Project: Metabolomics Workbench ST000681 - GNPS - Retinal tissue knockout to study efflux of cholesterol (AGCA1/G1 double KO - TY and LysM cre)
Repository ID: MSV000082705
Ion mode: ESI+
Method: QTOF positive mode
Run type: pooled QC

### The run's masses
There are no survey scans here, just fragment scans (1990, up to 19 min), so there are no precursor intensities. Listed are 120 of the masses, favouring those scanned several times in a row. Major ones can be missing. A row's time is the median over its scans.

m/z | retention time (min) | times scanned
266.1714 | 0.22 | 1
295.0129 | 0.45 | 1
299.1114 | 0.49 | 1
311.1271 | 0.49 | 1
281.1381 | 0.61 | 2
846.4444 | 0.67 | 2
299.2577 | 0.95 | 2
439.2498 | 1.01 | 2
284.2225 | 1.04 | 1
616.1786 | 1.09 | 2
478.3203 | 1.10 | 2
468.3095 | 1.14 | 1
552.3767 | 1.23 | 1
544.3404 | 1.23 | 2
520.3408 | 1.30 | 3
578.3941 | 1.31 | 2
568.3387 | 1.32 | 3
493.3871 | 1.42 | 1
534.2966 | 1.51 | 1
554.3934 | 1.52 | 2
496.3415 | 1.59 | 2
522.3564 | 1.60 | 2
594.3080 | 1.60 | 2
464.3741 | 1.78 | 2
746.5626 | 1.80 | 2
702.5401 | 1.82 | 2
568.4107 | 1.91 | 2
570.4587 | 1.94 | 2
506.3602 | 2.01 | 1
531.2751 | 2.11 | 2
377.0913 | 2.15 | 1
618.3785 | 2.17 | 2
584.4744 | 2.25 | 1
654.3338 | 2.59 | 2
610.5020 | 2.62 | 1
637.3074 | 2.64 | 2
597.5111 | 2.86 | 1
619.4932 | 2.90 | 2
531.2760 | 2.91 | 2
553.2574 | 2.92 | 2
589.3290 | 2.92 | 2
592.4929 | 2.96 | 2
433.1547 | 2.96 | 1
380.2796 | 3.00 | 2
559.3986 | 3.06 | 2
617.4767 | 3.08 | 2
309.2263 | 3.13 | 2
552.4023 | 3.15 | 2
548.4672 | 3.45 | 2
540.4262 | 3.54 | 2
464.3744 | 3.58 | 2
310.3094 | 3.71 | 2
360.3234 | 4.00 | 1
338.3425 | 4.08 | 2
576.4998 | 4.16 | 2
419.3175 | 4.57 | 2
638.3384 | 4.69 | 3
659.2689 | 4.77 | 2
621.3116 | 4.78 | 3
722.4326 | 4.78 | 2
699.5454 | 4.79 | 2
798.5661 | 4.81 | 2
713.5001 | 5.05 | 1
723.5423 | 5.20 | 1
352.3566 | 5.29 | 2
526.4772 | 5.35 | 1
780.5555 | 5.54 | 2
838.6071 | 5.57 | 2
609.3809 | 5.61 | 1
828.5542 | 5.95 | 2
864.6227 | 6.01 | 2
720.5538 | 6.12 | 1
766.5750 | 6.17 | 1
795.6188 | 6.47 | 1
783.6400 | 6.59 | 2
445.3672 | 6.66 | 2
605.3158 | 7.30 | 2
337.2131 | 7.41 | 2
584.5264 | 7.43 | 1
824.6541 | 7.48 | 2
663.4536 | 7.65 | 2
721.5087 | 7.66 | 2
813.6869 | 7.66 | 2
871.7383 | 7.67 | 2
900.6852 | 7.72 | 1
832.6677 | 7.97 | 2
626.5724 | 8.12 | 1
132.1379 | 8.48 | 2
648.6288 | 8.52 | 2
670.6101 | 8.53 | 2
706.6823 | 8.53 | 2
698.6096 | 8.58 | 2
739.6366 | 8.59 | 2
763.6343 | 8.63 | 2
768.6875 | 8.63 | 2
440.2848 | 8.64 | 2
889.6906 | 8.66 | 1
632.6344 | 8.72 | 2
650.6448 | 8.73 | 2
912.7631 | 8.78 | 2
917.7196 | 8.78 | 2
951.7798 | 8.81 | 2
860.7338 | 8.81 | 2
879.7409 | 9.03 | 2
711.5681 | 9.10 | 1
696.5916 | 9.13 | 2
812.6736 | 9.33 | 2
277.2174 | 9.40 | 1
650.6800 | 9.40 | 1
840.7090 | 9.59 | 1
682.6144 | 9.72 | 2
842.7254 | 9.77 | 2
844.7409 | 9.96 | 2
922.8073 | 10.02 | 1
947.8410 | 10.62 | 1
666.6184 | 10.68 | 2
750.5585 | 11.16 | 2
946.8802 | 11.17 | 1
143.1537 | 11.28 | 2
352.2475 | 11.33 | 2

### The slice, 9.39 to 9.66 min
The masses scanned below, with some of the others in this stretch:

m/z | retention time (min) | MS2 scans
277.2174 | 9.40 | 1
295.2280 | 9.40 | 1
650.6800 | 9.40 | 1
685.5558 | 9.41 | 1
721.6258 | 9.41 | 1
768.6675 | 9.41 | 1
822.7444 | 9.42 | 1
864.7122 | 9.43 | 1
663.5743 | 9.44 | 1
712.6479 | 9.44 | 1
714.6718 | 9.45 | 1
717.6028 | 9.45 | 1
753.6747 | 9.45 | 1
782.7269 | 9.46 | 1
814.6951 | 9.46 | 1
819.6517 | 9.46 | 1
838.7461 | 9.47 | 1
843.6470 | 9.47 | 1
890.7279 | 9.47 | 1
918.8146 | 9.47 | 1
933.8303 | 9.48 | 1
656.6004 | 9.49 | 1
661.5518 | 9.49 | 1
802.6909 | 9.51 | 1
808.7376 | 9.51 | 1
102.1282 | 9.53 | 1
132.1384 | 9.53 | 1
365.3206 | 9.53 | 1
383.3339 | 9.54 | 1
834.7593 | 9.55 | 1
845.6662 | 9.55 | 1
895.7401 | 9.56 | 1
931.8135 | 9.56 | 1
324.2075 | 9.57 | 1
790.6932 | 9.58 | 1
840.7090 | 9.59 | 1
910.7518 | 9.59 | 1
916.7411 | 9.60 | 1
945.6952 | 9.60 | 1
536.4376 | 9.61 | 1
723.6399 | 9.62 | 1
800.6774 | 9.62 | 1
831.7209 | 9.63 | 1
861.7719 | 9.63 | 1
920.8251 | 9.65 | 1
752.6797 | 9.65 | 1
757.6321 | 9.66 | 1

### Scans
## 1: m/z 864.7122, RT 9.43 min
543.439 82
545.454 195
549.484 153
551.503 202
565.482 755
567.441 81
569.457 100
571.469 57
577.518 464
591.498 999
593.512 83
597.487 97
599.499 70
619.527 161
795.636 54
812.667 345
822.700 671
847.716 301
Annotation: The ion is C55H94NO6+. (p = 0.99). Likely class: Glycerolipids.
Fragment ions: 822.700 = C53H92NO5+ (loss of C2H2O); 812.667 = C55H88O4+•; 619.527 = C39H71O5+; 599.499 = C39H67O4+; 597.487 = C39H65O4+; 593.512 = C37H69O5+; 591.498 = C37H67O5+; 577.518 = C37H69O4+; 571.469 = C37H63O4+; 569.457 = C37H61O4+; 567.441 = C37H59O4+; 565.482 = C35H65O5+; 551.503 = C35H67O4+; 549.484 = C35H65O4+; 545.454 = C35H61O4+; 543.439 = C35H59O4+

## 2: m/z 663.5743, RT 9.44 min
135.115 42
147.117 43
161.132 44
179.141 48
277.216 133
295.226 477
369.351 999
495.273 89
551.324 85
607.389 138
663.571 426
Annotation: Likely formula C45H74O3 ([M+H]+, ion C45H75O3+). (p = 0.98). Likely class: Steroids and steroid derivatives.
Fragment ions: 663.571 = precursor; 369.351 = C27H45+; 295.226 = C18H31O3+; 277.216 = C18H29O2+; 161.132 = C12H17+; 147.117 = C11H15+
Structure candidates for C45H74O3 [M+H]+, most likely first: CCCCCc1oc(CCCCCCC(=O)OC2CCC3(C)C(=CCC4C3CCC3(C)C(C(C)CCCC(C)C)CCC43)C2)c(C)c1C (0.14); none of these (0.86)

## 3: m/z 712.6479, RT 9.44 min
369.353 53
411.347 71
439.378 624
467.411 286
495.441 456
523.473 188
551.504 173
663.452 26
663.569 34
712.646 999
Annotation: [M+NH4]+ of TG 40:0, C43H82O6 (rule-based lipid annotation).
Fragment ions: 712.646 = precursor; 551.504 = C35H67O4+ (loss of C8H19NO2); 523.473 = C33H63O4+ (loss of C10H23NO2); 495.441 = C31H59O4+; 467.411 = C29H55O4+; 439.378 = C27H51O4+; 411.347 = C25H47O4+; 369.353 = C27H45+

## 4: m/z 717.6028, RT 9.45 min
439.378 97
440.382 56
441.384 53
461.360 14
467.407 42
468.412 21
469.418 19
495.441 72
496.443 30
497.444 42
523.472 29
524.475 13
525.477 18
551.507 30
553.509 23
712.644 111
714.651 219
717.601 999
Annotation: Elutes with scan 3, and the two masses fit one molecule, C43H82O6, as [M+NH4]+ there and [M+Na]+ here. That would make the ion C43H82NaO6+.

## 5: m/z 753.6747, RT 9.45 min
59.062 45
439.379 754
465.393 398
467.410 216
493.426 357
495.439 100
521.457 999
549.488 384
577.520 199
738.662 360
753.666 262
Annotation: Best ion formula, uncertain: C45H89N2O6+. Another ion of the same compound would help confirm this. (p = 0.89).
Fragment ions: 753.666 = precursor; 577.520 = C37H69O4+ (loss of C8H20N2O2); 549.488 = C35H65O4+; 521.457 = C33H61O4+; 495.439 = C31H59O4+; 493.426 = C31H57O4+; 467.410 = C29H55O4+; 465.393 = C29H53O4+; 439.379 = C27H51O4+

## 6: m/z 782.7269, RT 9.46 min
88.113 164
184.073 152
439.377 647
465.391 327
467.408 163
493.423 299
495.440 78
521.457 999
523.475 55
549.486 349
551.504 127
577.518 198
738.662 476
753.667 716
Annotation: The ion is C48H96NO6+.

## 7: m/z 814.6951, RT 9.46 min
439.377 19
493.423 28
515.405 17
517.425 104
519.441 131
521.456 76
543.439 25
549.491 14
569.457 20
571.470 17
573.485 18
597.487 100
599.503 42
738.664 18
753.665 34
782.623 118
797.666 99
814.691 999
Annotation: The ion is C51H92NO6+. (p = 0.97). Likely class: Glycerolipids.
Fragment ions: 814.691 = precursor; 797.666 = C51H89O6+ (loss of NH3); 753.665 = C49H87NO4+•; 738.664 = C45H88NO6+ (loss of C6H4); 599.503 = C39H67O4+; 597.487 = C39H65O4+; 573.485 = C37H65O4+; 571.470 = C37H63O4+; 569.457 = C37H61O4+; 549.491 = C38H63NO+•; 543.439 = C35H59O4+; 521.456 = C33H61O4+; 519.441 = C33H59O4+; 517.425 = C33H57O4+; 493.423 = C31H57O4+; 439.377 = C27H51O4+

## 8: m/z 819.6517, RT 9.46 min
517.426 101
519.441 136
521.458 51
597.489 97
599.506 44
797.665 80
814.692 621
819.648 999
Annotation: The ion is C51H88NaO6+. Another ion of the same compound would help confirm this.

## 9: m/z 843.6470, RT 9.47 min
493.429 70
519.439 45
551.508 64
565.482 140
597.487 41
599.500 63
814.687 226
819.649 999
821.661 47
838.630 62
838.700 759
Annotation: Best ion formula, uncertain: C53H88NaO6+.

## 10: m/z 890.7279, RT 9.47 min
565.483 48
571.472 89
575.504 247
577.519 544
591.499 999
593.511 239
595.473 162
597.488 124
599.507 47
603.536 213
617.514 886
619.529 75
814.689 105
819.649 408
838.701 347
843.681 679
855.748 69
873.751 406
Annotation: Best ion formula, uncertain: C57H96NO6+.
Fragment ions: 843.681 = C56H91O5+ (loss of CH5NO); 819.649 = C53H87O6+ (loss of C4H9N); 814.689 = C51H92NO6+ (loss of C6H4); 619.529 = C39H71O5+; 617.514 = C39H69O5+; 603.536 = C39H71O4+; 597.488 = C39H65O4+; 595.473 = C39H63O4+; 593.511 = C37H69O5+; 591.499 = C37H67O5+; 577.519 = C37H69O4+; 575.504 = C37H67O4+; 571.472 = C37H63O4+; 565.483 = C35H65O5+

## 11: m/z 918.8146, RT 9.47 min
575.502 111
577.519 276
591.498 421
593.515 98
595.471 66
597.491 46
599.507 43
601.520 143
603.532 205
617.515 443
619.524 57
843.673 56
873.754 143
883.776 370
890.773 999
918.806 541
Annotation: The ion is C57H108NO7+. This scan alone may not settle the call. (p = 0.91).
Fragment ions: 918.806 = precursor; 883.776 = C57H103O6+ (loss of H2O + NH3); 873.754 = C55H101O7+ (loss of C2H7N); 617.515 = C39H69O5+; 603.532 = C39H71O4+; 601.520 = C39H69O4+; 593.515 = C37H69O5+; 591.498 = C37H67O5+; 577.519 = C37H69O4+; 575.502 = C37H67O4+

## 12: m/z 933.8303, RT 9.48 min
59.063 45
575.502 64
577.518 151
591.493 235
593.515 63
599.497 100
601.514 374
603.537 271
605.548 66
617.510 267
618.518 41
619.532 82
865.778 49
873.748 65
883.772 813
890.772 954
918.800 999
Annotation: Best ion formula, uncertain: C62H109O5+.
Fragment ions: 918.800 = C61H106O5+•; 890.772 = C59H102O5+•; 865.778 = C61H101O2+; 619.532 = C39H71O5+; 617.510 = C39H69O5+; 605.548 = C39H73O4+; 603.537 = C39H71O4+; 593.515 = C37H69O5+; 577.518 = C37H69O4+; 575.502 = C37H67O4+

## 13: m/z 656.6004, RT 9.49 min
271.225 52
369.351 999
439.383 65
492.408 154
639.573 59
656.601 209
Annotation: Likely formula C43H74O3 ([M+NH4]+, ion C43H78NO3+). (p = 0.74).
Fragment ions: 656.601 = precursor; 639.573 = C43H75O3+ (loss of NH3); 369.351 = C27H45+; 271.225 = C16H31O3+

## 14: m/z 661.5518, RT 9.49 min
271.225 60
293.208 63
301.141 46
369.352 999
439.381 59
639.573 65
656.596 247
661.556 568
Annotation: Appears at about the same time as scan 13, and together they fit one molecule, C43H74O3, as [M+NH4]+ there and [M+Na]+ here. The ion is then C43H74NaO3+.
Fragment ions: 661.556 = precursor; 369.352 = C27H45+; 293.208 = C16H30NaO3+; 271.225 = C16H31O3+

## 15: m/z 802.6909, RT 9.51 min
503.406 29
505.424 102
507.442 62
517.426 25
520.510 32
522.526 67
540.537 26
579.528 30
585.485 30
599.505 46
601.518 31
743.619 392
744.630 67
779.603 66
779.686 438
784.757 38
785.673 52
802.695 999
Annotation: [M+NH4]+ of TG 47:4, C50H88O6 (rule-based lipid annotation).
Fragment ions: 802.695 = precursor; 743.619 = C47H83O6+ (loss of C3H9N); 601.518 = C39H69O4+; 599.505 = C39H67O4+; 585.485 = C38H65O4+; 540.537 = C34H70NO3+; 522.526 = C34H68NO2+; 520.510 = C34H66NO2+; 517.426 = C33H57O4+; 507.442 = C32H59O4+; 505.424 = C32H57O4+; 503.406 = C32H55O4+

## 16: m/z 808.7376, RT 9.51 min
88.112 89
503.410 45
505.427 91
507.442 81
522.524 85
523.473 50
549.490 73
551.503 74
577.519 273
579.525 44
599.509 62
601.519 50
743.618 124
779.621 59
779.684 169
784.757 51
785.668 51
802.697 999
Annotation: Best ion formula, uncertain: C50H98NO6+.

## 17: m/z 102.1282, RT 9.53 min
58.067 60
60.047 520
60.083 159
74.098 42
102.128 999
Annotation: Best ion formula, uncertain: C6H16N+.

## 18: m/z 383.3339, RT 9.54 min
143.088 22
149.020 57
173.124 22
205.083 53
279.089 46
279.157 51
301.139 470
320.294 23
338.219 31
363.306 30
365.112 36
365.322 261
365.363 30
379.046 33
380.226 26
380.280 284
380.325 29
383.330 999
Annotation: Best ion formula, uncertain: C27H43O+. May be an in-source fragment.

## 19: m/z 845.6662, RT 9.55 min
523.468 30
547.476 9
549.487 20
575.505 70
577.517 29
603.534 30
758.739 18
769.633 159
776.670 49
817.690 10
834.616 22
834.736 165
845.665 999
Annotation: The ion is C53H90NaO6+. (p = 0.94). Likely class: Glycerolipids. Another ion of the same compound would help confirm this.
Fragment ions: 845.665 = precursor; 776.670 = C52H88O4+•; 575.505 = C37H67O4+; 523.468 = C31H64NaO4+

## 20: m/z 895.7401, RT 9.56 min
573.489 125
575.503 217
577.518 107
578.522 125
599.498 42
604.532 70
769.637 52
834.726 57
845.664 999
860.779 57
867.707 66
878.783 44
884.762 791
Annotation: The ion is C55H100NaO7+. Another ion of the same compound would help confirm this.

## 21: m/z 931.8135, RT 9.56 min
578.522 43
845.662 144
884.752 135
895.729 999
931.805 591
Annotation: Best ion formula, uncertain: C57H107N2O7+. Another ion of the same compound would help confirm this. Much of the strong signal is not assigned to this ion.

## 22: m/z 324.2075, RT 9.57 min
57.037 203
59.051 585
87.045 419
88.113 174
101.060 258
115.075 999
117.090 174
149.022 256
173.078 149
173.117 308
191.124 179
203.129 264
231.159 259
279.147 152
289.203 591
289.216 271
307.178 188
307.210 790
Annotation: Small ions: 101.060 C5H9O2+, 87.045 C4H7O2+. No formula scored well. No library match.

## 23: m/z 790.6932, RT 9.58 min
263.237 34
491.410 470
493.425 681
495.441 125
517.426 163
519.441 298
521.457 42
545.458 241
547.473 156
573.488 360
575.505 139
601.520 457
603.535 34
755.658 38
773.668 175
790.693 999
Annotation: [M+NH4]+ of TG 46:3, C49H88O6 (rule-based lipid annotation).
Fragment ions: 790.693 = precursor; 773.668 = C49H89O6+ (loss of NH3); 755.658 = C49H87O5+ (loss of H2O + NH3); 603.535 = C39H71O4+ (loss of C10H21NO2); 601.520 = C39H69O4+ (loss of C10H23NO2); 575.505 = C37H67O4+; 573.488 = C37H65O4+; 547.473 = C35H63O4+; 545.458 = C35H61O4+; 521.457 = C33H61O4+; 519.441 = C33H59O4+; 517.426 = C33H57O4+; 495.441 = C31H59O4+; 493.425 = C31H57O4+; 491.410 = C31H55O4+; 263.237 = C18H31O+

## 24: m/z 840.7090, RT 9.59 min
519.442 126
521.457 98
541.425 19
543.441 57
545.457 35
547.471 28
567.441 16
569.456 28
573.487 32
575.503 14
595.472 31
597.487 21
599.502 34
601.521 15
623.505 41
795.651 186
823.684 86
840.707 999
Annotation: Lipid: TG 50:6 (C53H90O6, [M+NH4]+).
Fragment ions: 840.707 = precursor; 823.684 = C53H91O6+ (loss of NH3); 795.651 = C51H87O6+ (loss of C2H7N); 623.505 = C41H67O4+; 601.521 = C39H69O4+; 599.502 = C39H67O4+; 597.487 = C39H65O4+; 595.472 = C39H63O4+; 575.503 = C37H67O4+; 573.487 = C37H65O4+; 569.456 = C37H61O4+; 567.441 = C37H59O4+; 547.471 = C35H63O4+; 545.457 = C35H61O4+; 543.441 = C35H59O4+; 541.425 = C35H57O4+; 521.457 = C33H61O4+; 519.442 = C33H59O4+

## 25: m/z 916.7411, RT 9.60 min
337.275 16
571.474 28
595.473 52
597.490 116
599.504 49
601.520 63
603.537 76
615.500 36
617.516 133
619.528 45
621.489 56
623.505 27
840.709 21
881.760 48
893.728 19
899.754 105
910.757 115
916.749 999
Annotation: Precursor ion composition C59H98NO6+; no structure assigned.
Fragment ions: 840.709 = C53H94NO6+ (loss of C6H4); 623.505 = C41H67O4+; 621.489 = C41H65O4+; 619.528 = C39H71O5+; 601.520 = C39H69O4+; 599.504 = C39H67O4+; 595.473 = C39H63O4+; 337.275 = C21H37O3+

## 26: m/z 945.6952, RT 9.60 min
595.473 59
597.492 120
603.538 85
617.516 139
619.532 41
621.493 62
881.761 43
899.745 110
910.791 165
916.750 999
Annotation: Best ion formula, uncertain: C61H94NaO6+. Another ion of the same compound would help confirm this. Much of the strong signal is not assigned to this ion.

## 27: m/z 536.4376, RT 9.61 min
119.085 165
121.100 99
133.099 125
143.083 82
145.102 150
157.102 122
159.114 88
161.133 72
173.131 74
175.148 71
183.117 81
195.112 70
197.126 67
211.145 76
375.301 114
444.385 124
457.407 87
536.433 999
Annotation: Small ions: 161.133 C12H17+, 157.102 C12H13+, 145.102 C11H13+, 119.085 C9H11+. No formula scored well. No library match.

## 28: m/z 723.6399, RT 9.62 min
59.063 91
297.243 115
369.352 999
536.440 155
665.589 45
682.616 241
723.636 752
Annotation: The ion is C47H83N2O3+. Another ion of the same compound would help confirm this. (p = 0.91).
Fragment ions: 723.636 = precursor; 682.616 = C45H80NO3+ (loss of C2H3N); 665.589 = C45H77O3+ (loss of C2H6N2); 369.352 = C27H45+; 297.243 = C18H33O3+

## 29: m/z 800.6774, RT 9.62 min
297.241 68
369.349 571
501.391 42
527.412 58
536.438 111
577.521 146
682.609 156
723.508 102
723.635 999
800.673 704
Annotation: Best ion formula, uncertain: C50H90NO6+. (p = 0.55).
Fragment ions: 800.673 = precursor; 501.391 = C32H53O4+; 369.349 = C27H45+; 297.241 = C18H33O3+

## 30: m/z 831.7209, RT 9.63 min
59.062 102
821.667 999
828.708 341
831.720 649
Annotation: The ion is C51H95N2O6+. Another ion of the same compound would help confirm this. Much of the strong signal is not assigned to this ion.

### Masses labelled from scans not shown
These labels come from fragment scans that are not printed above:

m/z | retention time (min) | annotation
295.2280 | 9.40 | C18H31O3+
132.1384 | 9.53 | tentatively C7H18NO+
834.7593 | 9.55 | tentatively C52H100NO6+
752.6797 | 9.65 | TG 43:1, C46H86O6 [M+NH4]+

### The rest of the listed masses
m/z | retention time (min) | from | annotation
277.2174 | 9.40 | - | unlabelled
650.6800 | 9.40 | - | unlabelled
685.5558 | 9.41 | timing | probably [M+Na]+ of the molecule that gives 663.5743 (C45H74O3)
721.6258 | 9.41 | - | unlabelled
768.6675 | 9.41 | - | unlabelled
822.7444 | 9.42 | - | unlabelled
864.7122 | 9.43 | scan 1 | C55H94NO6+
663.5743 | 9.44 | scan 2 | probably C45H74O3 [M+H]+
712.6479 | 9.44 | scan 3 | TG 40:0, C43H82O6 [M+NH4]+
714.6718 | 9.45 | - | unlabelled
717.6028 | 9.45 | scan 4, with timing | probably [M+Na]+ of the molecule that gives 712.6479 (TG 40:0)
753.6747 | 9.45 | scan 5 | tentatively C45H89N2O6+
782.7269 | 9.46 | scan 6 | probably C48H96NO6+
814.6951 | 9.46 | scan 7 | C51H92NO6+
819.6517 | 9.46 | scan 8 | probably C51H88NaO6+
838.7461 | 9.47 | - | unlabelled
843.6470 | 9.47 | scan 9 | tentatively C53H88NaO6+
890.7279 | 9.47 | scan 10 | tentatively C57H96NO6+
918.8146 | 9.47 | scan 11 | probably C57H108NO7+
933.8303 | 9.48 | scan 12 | tentatively C62H109O5+
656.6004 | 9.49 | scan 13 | probably C43H74O3 [M+NH4]+
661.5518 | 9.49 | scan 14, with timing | probably [M+Na]+ of the molecule that gives 656.6004 (C43H74O3)
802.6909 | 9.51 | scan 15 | TG 47:4, C50H88O6 [M+NH4]+
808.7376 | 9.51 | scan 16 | tentatively C50H98NO6+
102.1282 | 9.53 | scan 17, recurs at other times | tentatively C6H16N+ (perhaps background, or a peak's tail)
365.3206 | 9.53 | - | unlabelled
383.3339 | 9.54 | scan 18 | tentatively C27H43O+
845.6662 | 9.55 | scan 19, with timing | probably [M+Na]+ of the molecule that gives 840.7090 (TG 50:6)
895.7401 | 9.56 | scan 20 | probably C55H100NaO7+
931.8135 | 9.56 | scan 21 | tentatively C57H107N2O7+ (the spectrum may be mixed)
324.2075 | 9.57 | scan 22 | unlabelled
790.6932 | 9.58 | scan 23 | TG 46:3, C49H88O6 [M+NH4]+
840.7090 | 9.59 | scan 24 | TG 50:6, C53H90O6 [M+NH4]+
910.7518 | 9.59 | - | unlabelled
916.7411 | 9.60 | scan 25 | C59H98NO6+
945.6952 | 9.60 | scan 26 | tentatively C61H94NaO6+ (the spectrum may be mixed)
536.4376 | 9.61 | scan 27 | unlabelled
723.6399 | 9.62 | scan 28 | probably C47H83N2O3+
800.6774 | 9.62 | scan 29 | tentatively C50H90NO6+
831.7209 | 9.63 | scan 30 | probably C51H95N2O6+ (the spectrum may be mixed)
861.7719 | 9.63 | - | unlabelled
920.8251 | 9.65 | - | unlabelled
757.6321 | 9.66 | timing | probably [M+Na]+ of the molecule that gives 752.6797 (TG 43:1)

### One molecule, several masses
- At 9.44 min, 2 masses probably come from one molecule, C45H74O3: 663.5743 [M+H]+ and 685.5558 [M+Na]+.
- At 9.44 min, 2 masses probably come from one molecule, TG 40:0 (C43H82O6): 712.6479 [M+NH4]+ and 717.6028 [M+Na]+.
- At 9.49 min, 2 masses probably come from one molecule, C43H74O3: 656.6004 [M+NH4]+ and 661.5518 [M+Na]+.
- At 9.59 min, 2 masses probably come from one molecule, TG 50:6 (C53H90O6): 840.7090 [M+NH4]+ and 845.6662 [M+Na]+.
- At 9.65 min, 2 masses probably come from one molecule, TG 43:1 (C46H86O6): 752.6797 [M+NH4]+ and 757.6321 [M+Na]+.